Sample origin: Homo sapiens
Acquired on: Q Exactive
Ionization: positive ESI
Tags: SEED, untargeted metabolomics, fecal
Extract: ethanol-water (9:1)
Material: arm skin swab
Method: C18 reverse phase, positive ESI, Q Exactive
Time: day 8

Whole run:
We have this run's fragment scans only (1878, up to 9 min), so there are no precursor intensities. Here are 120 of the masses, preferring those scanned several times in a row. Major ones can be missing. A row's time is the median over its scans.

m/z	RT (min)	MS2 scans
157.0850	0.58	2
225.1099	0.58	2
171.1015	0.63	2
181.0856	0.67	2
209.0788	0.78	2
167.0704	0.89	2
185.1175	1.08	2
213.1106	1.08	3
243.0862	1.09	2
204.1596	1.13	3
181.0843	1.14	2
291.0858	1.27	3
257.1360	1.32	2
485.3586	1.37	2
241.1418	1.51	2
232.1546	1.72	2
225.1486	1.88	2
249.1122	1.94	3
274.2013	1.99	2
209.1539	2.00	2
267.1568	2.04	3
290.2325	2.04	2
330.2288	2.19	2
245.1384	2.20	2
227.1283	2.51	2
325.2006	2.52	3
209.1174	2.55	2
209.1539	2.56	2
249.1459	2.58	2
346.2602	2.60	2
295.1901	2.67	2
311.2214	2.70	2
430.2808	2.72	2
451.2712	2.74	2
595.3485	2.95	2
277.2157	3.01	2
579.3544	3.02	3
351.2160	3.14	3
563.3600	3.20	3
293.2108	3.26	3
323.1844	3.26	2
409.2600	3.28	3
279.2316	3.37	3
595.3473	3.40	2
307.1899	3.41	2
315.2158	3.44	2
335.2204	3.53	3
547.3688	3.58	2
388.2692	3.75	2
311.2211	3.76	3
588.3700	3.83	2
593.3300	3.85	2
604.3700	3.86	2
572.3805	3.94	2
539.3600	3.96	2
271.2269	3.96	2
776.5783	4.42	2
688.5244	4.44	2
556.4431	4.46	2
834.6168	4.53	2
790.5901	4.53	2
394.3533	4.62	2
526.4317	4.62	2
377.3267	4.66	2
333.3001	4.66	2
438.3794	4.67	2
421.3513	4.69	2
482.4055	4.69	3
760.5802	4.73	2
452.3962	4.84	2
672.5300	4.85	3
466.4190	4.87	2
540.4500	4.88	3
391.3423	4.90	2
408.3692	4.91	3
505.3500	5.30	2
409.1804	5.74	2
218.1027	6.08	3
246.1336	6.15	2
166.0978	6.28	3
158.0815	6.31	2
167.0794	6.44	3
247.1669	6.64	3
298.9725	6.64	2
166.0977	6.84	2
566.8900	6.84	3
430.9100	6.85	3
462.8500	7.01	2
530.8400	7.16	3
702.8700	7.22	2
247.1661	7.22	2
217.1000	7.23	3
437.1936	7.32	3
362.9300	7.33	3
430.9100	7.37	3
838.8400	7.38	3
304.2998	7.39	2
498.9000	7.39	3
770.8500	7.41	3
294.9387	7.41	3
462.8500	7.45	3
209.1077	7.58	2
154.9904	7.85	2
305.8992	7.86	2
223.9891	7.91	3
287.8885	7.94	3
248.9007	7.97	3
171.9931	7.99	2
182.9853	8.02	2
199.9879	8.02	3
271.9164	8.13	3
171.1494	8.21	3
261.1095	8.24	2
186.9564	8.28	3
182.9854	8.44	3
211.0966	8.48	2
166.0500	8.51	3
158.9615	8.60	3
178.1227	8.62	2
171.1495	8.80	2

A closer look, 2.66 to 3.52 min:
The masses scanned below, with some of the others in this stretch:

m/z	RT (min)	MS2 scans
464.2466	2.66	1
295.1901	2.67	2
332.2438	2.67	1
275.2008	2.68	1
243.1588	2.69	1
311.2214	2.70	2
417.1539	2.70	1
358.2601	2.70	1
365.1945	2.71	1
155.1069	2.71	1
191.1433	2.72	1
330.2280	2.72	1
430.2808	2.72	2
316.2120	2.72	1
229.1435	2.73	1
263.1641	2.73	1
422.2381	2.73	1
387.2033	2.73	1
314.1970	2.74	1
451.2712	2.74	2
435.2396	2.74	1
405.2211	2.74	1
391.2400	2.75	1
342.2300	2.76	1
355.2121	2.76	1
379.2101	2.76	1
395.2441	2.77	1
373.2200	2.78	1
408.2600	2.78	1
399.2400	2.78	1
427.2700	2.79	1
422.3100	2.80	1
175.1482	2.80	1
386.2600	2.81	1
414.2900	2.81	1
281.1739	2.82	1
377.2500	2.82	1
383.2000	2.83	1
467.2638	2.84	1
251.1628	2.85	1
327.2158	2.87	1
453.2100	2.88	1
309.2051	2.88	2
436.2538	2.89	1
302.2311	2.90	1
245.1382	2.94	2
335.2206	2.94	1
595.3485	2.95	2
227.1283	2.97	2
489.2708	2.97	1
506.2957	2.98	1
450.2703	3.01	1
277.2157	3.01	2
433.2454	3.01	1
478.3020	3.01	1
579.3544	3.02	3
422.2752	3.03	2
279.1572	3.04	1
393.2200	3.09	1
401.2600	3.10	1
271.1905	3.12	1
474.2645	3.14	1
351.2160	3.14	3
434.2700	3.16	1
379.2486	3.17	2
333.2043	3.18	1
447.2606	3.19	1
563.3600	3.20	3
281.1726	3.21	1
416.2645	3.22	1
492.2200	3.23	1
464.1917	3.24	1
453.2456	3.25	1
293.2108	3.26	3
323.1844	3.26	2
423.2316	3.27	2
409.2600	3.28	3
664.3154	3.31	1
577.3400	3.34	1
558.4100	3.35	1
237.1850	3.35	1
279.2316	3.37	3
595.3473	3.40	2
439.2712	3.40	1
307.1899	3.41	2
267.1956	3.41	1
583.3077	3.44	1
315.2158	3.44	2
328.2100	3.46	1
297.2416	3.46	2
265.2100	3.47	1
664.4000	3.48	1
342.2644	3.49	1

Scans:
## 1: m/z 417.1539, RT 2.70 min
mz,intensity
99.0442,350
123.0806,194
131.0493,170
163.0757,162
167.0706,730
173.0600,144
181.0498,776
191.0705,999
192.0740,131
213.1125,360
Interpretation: Composition C22H25O8+; not identified further. This scan alone may not settle the call.
Peak assignments:
99.0442 C5H7O2+
131.0493 C9H7O+
163.0757 C10H11O2+
167.0706 C9H11O3+
173.0600 C11H9O2+
181.0498 C9H9O4+
191.0705 C11H11O3+
213.1125 C11H17O4+

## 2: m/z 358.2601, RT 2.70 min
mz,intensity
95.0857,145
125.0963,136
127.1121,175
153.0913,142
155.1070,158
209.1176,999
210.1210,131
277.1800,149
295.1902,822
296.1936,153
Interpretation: Ion formula probably C19H36NO5+.
Peak assignments:
95.0857 C7H11+
125.0963 C8H13O+
127.1121 C8H15O+
153.0913 C9H13O2+
155.1070 C9H15O2+
277.1800 C17H25O3+
295.1902 C17H27O4+

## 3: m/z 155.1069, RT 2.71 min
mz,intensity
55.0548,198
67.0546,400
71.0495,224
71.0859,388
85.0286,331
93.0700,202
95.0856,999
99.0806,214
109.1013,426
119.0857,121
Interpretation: Composition C9H15O2+; not identified further.
Peak assignments:
55.0548 C4H7+
67.0546 C5H7+ loss of C4H8O2
71.0495 C4H7O+ loss of C5H8O
71.0859 C5H11+ loss of C4H4O2
85.0286 C4H5O2+ loss of C5H10
93.0700 C7H9+ loss of C2H6O2
95.0856 C7H11+ loss of C2H4O2
99.0806 C6H11O+ loss of C3H4O
109.1013 C8H13+ loss of CH2O2
119.0857 C9H11+ loss of 2 H2O

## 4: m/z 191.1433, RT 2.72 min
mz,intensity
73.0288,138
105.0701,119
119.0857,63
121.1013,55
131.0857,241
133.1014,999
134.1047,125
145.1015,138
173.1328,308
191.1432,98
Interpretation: Composition C13H19O+; not identified further.
Peak assignments:
105.0701 C8H9+ loss of C5H10O
119.0857 C9H11+ loss of C4H8O
121.1013 C9H13+ loss of C4H6O
131.0857 C10H11+ loss of C3H8O
133.1014 C10H13+ loss of C3H6O
145.1015 C11H13+ loss of C2H6O
173.1328 C13H17+ loss of H2O
191.1432 C13H19O+ precursor

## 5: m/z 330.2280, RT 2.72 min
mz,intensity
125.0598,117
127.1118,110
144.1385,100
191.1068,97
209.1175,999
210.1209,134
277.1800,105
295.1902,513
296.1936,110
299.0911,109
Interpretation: Ion C17H32NO5+, likely [M+NH4]+ of C17H28O5; structure open. Some main peaks are unassigned, so the spectrum may be mixed.

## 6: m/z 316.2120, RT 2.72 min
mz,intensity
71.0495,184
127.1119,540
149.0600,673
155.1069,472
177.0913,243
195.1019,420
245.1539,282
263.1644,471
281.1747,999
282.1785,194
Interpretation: Ion C16H30NO5+, likely [M+NH4]+ of C16H26O5; structure open.
Peak assignments:
71.0495 C4H7O+
127.1119 C8H15O+
149.0600 C9H9O2+
155.1069 C9H15O2+
245.1539 C16H21O2+
263.1644 C16H23O3+ loss of 2 H2O + NH3
281.1747 C16H25O4+ loss of H2O + NH3

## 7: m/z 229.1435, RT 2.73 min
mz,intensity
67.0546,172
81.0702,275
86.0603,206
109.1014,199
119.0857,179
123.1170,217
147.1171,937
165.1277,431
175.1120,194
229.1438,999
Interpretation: Probably FA 12:2;O2, C12H20O4, as [M+H]+.
Peak assignments:
67.0546 C5H7+
81.0702 C6H9+
109.1014 C8H13+
119.0857 C9H11+
123.1170 C9H15+
147.1171 C11H15+
165.1277 C11H17O+ loss of CH2O2 + H2O
175.1120 C12H15O+ loss of 3 H2O
229.1438 C12H21O4+ precursor

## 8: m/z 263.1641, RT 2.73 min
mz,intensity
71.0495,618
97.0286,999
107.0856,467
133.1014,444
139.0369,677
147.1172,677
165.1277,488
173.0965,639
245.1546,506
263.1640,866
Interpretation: Comes out with scan 6, and the two masses fit one molecule, C16H26O5, as [M+NH4]+ there and [M+H-2H2O]+ here. So this ion is probably C16H23O3+.
Peak assignments:
71.0495 C4H7O+
97.0286 C5H5O2+
107.0856 C8H11+
133.1014 C10H13+
147.1172 C11H15+
165.1277 C11H17O+ loss of C5H6O2
173.0965 C12H13O+ loss of C4H10O2
245.1546 C16H21O2+ loss of H2O
263.1640 C16H23O3+ precursor

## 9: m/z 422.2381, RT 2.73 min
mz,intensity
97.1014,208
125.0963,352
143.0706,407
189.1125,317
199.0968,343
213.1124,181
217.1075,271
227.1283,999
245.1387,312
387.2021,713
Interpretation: Ion formula probably C19H36NO9+.
Peak assignments:
97.1014 C7H13+
125.0963 C8H13O+
143.0706 C7H11O3+
189.1125 C9H17O4+
199.0968 C10H15O4+
213.1124 C11H17O4+
217.1075 C10H17O5+
227.1283 C12H19O4+
245.1387 C12H21O5+
387.2021 C19H31O8+ loss of H2O + NH3

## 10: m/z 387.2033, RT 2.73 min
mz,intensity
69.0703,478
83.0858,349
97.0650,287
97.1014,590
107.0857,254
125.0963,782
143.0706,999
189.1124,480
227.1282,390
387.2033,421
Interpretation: Ion C19H31O8+, likely [M+H]+ of C19H30O8; structure open.
Peak assignments:
69.0703 C5H9+
83.0858 C6H11+
97.0650 C6H9O+
97.1014 C7H13+
107.0857 C8H11+
125.0963 C8H13O+
143.0706 C7H11O3+
189.1124 C9H17O4+
227.1282 C12H19O4+
387.2033 C19H31O8+ precursor

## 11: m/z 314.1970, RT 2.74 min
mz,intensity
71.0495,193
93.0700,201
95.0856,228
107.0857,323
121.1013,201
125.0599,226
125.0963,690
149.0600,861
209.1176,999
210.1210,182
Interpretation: Composition C16H28NO5+; not identified further. Another ion of the same compound would help confirm this.
Peak assignments:
71.0495 C4H7O+
93.0700 C7H9+
95.0856 C7H11+
107.0857 C8H11+
121.1013 C9H13+
125.0599 C7H9O2+
125.0963 C8H13O+
149.0600 C9H9O2+
209.1176 C12H17O3+

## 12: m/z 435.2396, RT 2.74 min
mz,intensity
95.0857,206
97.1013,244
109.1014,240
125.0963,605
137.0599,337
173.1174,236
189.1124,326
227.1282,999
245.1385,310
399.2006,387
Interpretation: Ion formula probably C20H36NO9+. What was isolated is the M+1 isotope of that ion.

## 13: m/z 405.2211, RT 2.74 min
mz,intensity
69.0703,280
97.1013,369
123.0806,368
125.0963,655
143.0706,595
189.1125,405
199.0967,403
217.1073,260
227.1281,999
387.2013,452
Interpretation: Fragments with one fitting formula: 97.1013 C7H13+, 69.0703 C5H9+. No formula scored well. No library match.

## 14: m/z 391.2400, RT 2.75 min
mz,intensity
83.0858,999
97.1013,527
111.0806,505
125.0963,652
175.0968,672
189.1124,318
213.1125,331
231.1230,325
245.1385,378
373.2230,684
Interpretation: Fragments with one fitting formula: 97.1013 C7H13+, 83.0858 C6H11+. No formula scored well. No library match.

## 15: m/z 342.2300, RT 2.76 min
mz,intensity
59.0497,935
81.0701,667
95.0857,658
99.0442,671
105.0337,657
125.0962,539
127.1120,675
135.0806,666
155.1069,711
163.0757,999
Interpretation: Fragments with one fitting formula: 95.0857 C7H11+, 81.0701 C6H9+, 59.0497 C3H7O+. No formula scored well. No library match.

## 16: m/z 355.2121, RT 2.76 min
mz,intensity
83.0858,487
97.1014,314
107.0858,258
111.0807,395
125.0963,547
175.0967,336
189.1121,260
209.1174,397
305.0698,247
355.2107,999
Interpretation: Ion formula probably C19H31O6+.
Peak assignments:
83.0858 C6H11+
97.1014 C7H13+
107.0858 C8H11+
111.0807 C7H11O+
125.0963 C8H13O+
175.0967 C8H15O4+
189.1121 C9H17O4+
209.1174 C12H17O3+
355.2107 C19H31O6+ precursor

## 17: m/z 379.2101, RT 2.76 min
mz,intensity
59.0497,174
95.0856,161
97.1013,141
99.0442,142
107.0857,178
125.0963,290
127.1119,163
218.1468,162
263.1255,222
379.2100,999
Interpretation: Ion formula probably C19H32NaO6+. Another ion of the same compound would help confirm this.
Peak assignments:
59.0497 C3H7O+
95.0856 C7H11+
97.1013 C7H13+
99.0442 C5H7O2+
107.0857 C8H11+
125.0963 C8H13O+
127.1119 C8H15O+
263.1255 C13H20NaO4+
379.2100 C19H32NaO6+ precursor

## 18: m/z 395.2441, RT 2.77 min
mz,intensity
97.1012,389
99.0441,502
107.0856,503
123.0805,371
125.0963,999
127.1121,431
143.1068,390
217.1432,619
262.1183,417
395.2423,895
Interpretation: Ion formula probably C22H35O6+.
Peak assignments:
97.1012 C7H13+
99.0441 C5H7O2+
107.0856 C8H11+
125.0963 C8H13O+
127.1121 C8H15O+
143.1068 C8H15O2+
217.1432 C11H21O4+
395.2423 C22H35O6+ precursor
Structure candidates for C22H34O6 [M+H]+, most likely first:
CC1(C)OC2(CCC(C)(C3CCC(C4(C)CCC(=O)O4)O3)O2)C2(C)CCC1O2, p=22%
other, p=78%

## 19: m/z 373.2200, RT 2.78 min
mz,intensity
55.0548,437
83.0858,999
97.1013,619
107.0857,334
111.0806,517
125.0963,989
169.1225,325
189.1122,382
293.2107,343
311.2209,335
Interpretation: Ion C19H33O7+, likely [M+H]+ of C19H32O7; structure open.
Peak assignments:
55.0548 C4H7+
83.0858 C6H11+
97.1013 C7H13+
107.0857 C8H11+
111.0806 C7H11O+
125.0963 C8H13O+
169.1225 C10H17O2+
189.1122 C9H17O4+
293.2107 C18H29O3+ loss of CH4O4
311.2209 C18H31O4+ loss of CH2O3

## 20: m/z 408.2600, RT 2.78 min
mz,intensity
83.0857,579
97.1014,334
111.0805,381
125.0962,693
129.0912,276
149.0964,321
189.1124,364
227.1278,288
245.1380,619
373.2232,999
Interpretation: Ion C19H38NO8+, likely [M+NH4]+ of C19H34O8; structure open.
Peak assignments:
83.0857 C6H11+
97.1014 C7H13+
111.0805 C7H11O+
125.0962 C8H13O+
129.0912 C7H13O2+
149.0964 C10H13O+
189.1124 C9H17O4+
245.1380 C12H21O5+
373.2232 C19H33O7+ loss of H2O + NH3

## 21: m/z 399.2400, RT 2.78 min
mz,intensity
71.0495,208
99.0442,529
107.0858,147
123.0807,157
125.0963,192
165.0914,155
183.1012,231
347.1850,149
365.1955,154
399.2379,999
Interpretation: Ion formula probably C21H35O7+. This scan alone may not settle the call.
Peak assignments:
71.0495 C4H7O+
99.0442 C5H7O2+
107.0858 C8H11+
125.0963 C8H13O+
165.0914 C10H13O2+
183.1012 C10H15O3+
347.1850 C20H27O5+
365.1955 C20H29O6+
399.2379 C21H35O7+ precursor

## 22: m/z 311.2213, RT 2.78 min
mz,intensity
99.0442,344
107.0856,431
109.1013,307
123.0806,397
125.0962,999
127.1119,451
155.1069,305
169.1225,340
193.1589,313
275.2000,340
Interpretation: Composition C18H31O4+; not identified further.
Peak assignments:
99.0442 C5H7O2+
107.0856 C8H11+
109.1013 C8H13+
125.0962 C8H13O+
127.1119 C8H15O+
155.1069 C9H15O2+
169.1225 C10H17O2+
193.1589 C13H21O+
275.2000 C18H27O2+ loss of 2 H2O

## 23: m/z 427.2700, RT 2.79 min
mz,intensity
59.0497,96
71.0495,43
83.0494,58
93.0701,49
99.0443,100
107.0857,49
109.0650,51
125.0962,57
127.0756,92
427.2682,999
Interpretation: Ion formula probably C21H40NaO7+. Another ion of the same compound would help confirm this.
Peak assignments:
59.0497 C3H7O+
71.0495 C4H7O+
83.0494 C5H7O+
93.0701 C7H9+
99.0443 C5H7O2+
107.0857 C8H11+
109.0650 C7H9O+
125.0962 C8H13O+
127.0756 C7H11O2+
427.2682 C21H40NaO7+ precursor

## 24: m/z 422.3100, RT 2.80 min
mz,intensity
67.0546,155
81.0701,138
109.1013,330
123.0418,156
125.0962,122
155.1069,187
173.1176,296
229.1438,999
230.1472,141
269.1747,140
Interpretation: Probably MG 18:1;O3, C21H40O7, as [M+NH4]+.
Peak assignments:
67.0546 C5H7+
81.0701 C6H9+
109.1013 C8H13+
125.0962 C8H13O+
155.1069 C9H15O2+
173.1176 C9H17O3+
229.1438 C12H21O4+

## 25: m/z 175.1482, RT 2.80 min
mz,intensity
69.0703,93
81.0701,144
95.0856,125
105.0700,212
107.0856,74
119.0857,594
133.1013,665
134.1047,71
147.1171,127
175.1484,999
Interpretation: Composition C13H19+; not identified further.
Peak assignments:
69.0703 C5H9+
81.0701 C6H9+ loss of C7H10
95.0856 C7H11+ loss of C6H8
105.0700 C8H9+ loss of C5H10
107.0856 C8H11+ loss of C5H8
119.0857 C9H11+ loss of C4H8
133.1013 C10H13+ loss of C3H6
147.1171 C11H15+ loss of C2H4
175.1484 C13H19+ precursor

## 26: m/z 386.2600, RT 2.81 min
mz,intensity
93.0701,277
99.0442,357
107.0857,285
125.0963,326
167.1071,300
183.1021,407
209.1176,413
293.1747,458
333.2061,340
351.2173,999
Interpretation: Fragments with one fitting formula: 107.0857 C8H11+, 93.0701 C7H9+. No formula scored well. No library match.

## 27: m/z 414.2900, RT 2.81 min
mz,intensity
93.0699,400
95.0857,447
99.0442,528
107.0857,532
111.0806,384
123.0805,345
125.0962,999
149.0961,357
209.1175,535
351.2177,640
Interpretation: Fragments with one fitting formula: 107.0857 C8H11+, 95.0857 C7H11+, 93.0699 C7H9+. No formula scored well. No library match.

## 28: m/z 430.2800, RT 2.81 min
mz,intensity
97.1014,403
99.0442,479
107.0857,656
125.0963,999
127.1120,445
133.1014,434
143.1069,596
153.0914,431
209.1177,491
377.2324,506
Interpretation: Ion C22H40NO7+, likely [M+NH4]+ of C22H36O7; structure open.
Peak assignments:
97.1014 C7H13+
99.0442 C5H7O2+
107.0857 C8H11+
125.0963 C8H13O+
127.1120 C8H15O+
133.1014 C10H13+
143.1069 C8H15O2+
153.0914 C9H13O2+
209.1177 C12H17O3+
377.2324 C22H33O5+ loss of 2 H2O + NH3

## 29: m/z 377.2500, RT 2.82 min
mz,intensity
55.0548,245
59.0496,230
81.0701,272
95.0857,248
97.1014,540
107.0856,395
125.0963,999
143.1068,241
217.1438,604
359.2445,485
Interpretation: Fragments with one fitting formula: 107.0856 C8H11+, 97.1014 C7H13+, 95.0857 C7H11+, 81.0701 C6H9+, 59.0496 C3H7O+, 55.0548 C4H7+. No formula scored well. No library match.

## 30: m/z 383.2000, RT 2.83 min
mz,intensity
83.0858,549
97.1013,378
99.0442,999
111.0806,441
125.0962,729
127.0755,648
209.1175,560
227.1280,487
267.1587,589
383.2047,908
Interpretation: Fragments with one fitting formula: 97.1013 C7H13+, 83.0858 C6H11+. Formula candidates: C19H31N2O4S+, score 0.20. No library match.

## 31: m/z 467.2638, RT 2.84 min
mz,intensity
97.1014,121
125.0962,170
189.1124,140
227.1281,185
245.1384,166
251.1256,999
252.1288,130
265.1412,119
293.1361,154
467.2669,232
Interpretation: Ion formula probably C23H40NaO8+. The call may need more than this one scan.
Peak assignments:
97.1014 C7H13+
125.0962 C8H13O+
189.1124 C9H17O4+
227.1281 C12H19O4+
245.1384 C12H21O5+
251.1256 C12H20NaO4+
265.1412 C13H22NaO4+
293.1361 C14H22NaO5+
467.2669 C23H40NaO8+ precursor

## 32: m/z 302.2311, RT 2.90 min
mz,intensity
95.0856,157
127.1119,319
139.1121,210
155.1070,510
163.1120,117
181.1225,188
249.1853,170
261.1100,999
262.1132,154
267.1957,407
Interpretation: Ion C16H32NO4+, likely [M+NH4]+ of C16H28O4; structure open.
Peak assignments:
95.0856 C7H11+
127.1119 C8H15O+
139.1121 C9H15O+
155.1070 C9H15O2+
163.1120 C11H15O+
249.1853 C16H25O2+ loss of 2 H2O + NH3
267.1957 C16H27O3+ loss of H2O + NH3

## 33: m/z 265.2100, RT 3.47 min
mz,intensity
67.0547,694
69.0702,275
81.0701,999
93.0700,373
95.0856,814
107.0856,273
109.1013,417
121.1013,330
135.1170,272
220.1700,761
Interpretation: No formula scored well. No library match.

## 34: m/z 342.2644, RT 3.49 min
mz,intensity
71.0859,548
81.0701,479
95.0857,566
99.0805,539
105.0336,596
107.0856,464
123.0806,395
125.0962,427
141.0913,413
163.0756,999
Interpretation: Composition C19H36NO4+; not identified further.
Peak assignments:
71.0859 C5H11+
81.0701 C6H9+
95.0857 C7H11+
99.0805 C6H11O+
105.0336 C7H5O+
107.0856 C8H11+
125.0962 C8H13O+
141.0913 C8H13O2+
163.0756 C10H11O2+

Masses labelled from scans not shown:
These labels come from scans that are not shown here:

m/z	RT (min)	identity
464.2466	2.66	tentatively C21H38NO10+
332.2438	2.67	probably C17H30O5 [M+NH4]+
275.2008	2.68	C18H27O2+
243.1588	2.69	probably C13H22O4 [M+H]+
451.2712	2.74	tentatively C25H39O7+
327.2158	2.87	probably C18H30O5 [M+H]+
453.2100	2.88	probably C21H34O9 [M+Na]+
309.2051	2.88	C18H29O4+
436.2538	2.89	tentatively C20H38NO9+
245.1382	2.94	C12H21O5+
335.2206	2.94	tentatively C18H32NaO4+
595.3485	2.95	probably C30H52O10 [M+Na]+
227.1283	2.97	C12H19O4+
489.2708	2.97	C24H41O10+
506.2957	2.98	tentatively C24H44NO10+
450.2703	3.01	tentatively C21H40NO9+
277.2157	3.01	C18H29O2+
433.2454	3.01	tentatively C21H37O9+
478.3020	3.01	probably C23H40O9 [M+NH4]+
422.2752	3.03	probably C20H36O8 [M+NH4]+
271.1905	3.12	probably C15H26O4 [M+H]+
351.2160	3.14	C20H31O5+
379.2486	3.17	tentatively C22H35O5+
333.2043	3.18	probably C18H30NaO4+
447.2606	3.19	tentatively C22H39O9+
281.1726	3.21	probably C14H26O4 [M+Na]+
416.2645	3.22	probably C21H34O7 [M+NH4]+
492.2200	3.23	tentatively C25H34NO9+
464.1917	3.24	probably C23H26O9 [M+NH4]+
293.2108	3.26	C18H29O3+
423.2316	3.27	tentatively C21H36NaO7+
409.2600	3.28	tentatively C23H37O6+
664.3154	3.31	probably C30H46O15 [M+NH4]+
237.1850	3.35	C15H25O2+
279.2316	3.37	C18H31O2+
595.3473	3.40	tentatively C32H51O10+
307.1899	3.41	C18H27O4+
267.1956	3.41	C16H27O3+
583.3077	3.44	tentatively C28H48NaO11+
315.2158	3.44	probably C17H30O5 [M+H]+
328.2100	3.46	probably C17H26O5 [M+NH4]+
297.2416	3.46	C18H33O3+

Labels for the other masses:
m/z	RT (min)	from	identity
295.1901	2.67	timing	probably [M+H-H2O]+ of the molecule that gives 330.2280 (C17H28O5)
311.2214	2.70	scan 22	C18H31O4+
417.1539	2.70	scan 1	probably C22H25O8+
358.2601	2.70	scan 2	tentatively C19H36NO5+
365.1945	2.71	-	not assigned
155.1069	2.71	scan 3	C9H15O2+
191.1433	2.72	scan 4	C13H19O+
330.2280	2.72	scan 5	probably C17H28O5 [M+NH4]+ (the spectrum may be mixed)
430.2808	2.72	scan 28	probably C22H36O7 [M+NH4]+
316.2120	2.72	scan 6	probably C16H26O5 [M+NH4]+
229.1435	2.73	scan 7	likely FA 12:2;O2, C12H20O4 [M+H]+
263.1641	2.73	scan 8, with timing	probably [M+H-2H2O]+ of the molecule that gives 316.2120 (C16H26O5)
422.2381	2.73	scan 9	tentatively C19H36NO9+
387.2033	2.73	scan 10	probably C19H30O8 [M+H]+
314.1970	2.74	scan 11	probably C16H28NO5+
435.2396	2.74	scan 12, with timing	probably [M+Na]+ of the molecule that gives 430.2808 (C22H36O7)
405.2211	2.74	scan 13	not assigned
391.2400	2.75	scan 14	not assigned
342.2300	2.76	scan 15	not assigned
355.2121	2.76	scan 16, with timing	probably [M+H-2H2O]+ of the molecule that gives 408.2600 (C19H34O8)
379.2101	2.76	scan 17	tentatively C19H32NaO6+
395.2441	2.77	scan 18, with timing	probably [M+H-H2O]+ of the molecule that gives 430.2808 (C22H36O7)
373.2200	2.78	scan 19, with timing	probably [M+H-H2O]+ of the molecule that gives 408.2600 (C19H34O8)
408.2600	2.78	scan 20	probably C19H34O8 [M+NH4]+
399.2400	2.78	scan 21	tentatively C21H35O7+
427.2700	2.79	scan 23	tentatively C21H40NaO7+
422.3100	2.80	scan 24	likely MG 18:1;O3, C21H40O7 [M+NH4]+
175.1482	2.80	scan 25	C13H19+
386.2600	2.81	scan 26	not assigned
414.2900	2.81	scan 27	not assigned
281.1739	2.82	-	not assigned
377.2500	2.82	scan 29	not assigned
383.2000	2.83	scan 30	not assigned
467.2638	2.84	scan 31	tentatively C23H40NaO8+
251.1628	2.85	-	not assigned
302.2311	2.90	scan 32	probably C16H28O4 [M+NH4]+
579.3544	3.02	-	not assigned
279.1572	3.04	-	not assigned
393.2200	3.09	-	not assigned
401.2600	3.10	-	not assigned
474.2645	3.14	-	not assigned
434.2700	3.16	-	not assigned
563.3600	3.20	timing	probably [2M+Na]+ of the molecule that gives 271.1905 (C15H26O4)
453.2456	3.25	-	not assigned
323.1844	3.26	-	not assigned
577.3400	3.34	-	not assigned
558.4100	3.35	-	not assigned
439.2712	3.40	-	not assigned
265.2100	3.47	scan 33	not assigned
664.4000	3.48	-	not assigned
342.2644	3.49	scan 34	C19H36NO4+

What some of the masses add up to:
- At 2.72 min, 2 masses probably come from one molecule, C17H28O5: 330.2280 [M+NH4]+ and 295.1901 [M+H-H2O]+.
- At 2.72 min, 3 masses probably come from one molecule, C22H36O7: 430.2808 [M+NH4]+, 435.2396 [M+Na]+ and 395.2441 [M+H-H2O]+.
- At 2.72 min, 2 masses probably come from one molecule, C16H26O5: 316.2120 [M+NH4]+ and 263.1641 [M+H-2H2O]+.
- At 2.78 min, 3 masses probably come from one molecule, C19H34O8: 408.2600 [M+NH4]+, 373.2200 [M+H-H2O]+ and 355.2121 [M+H-2H2O]+.
- At 3.12 min, 2 masses probably come from one molecule, C15H26O4: 271.1905 [M+H]+ and 563.3600 [2M+Na]+.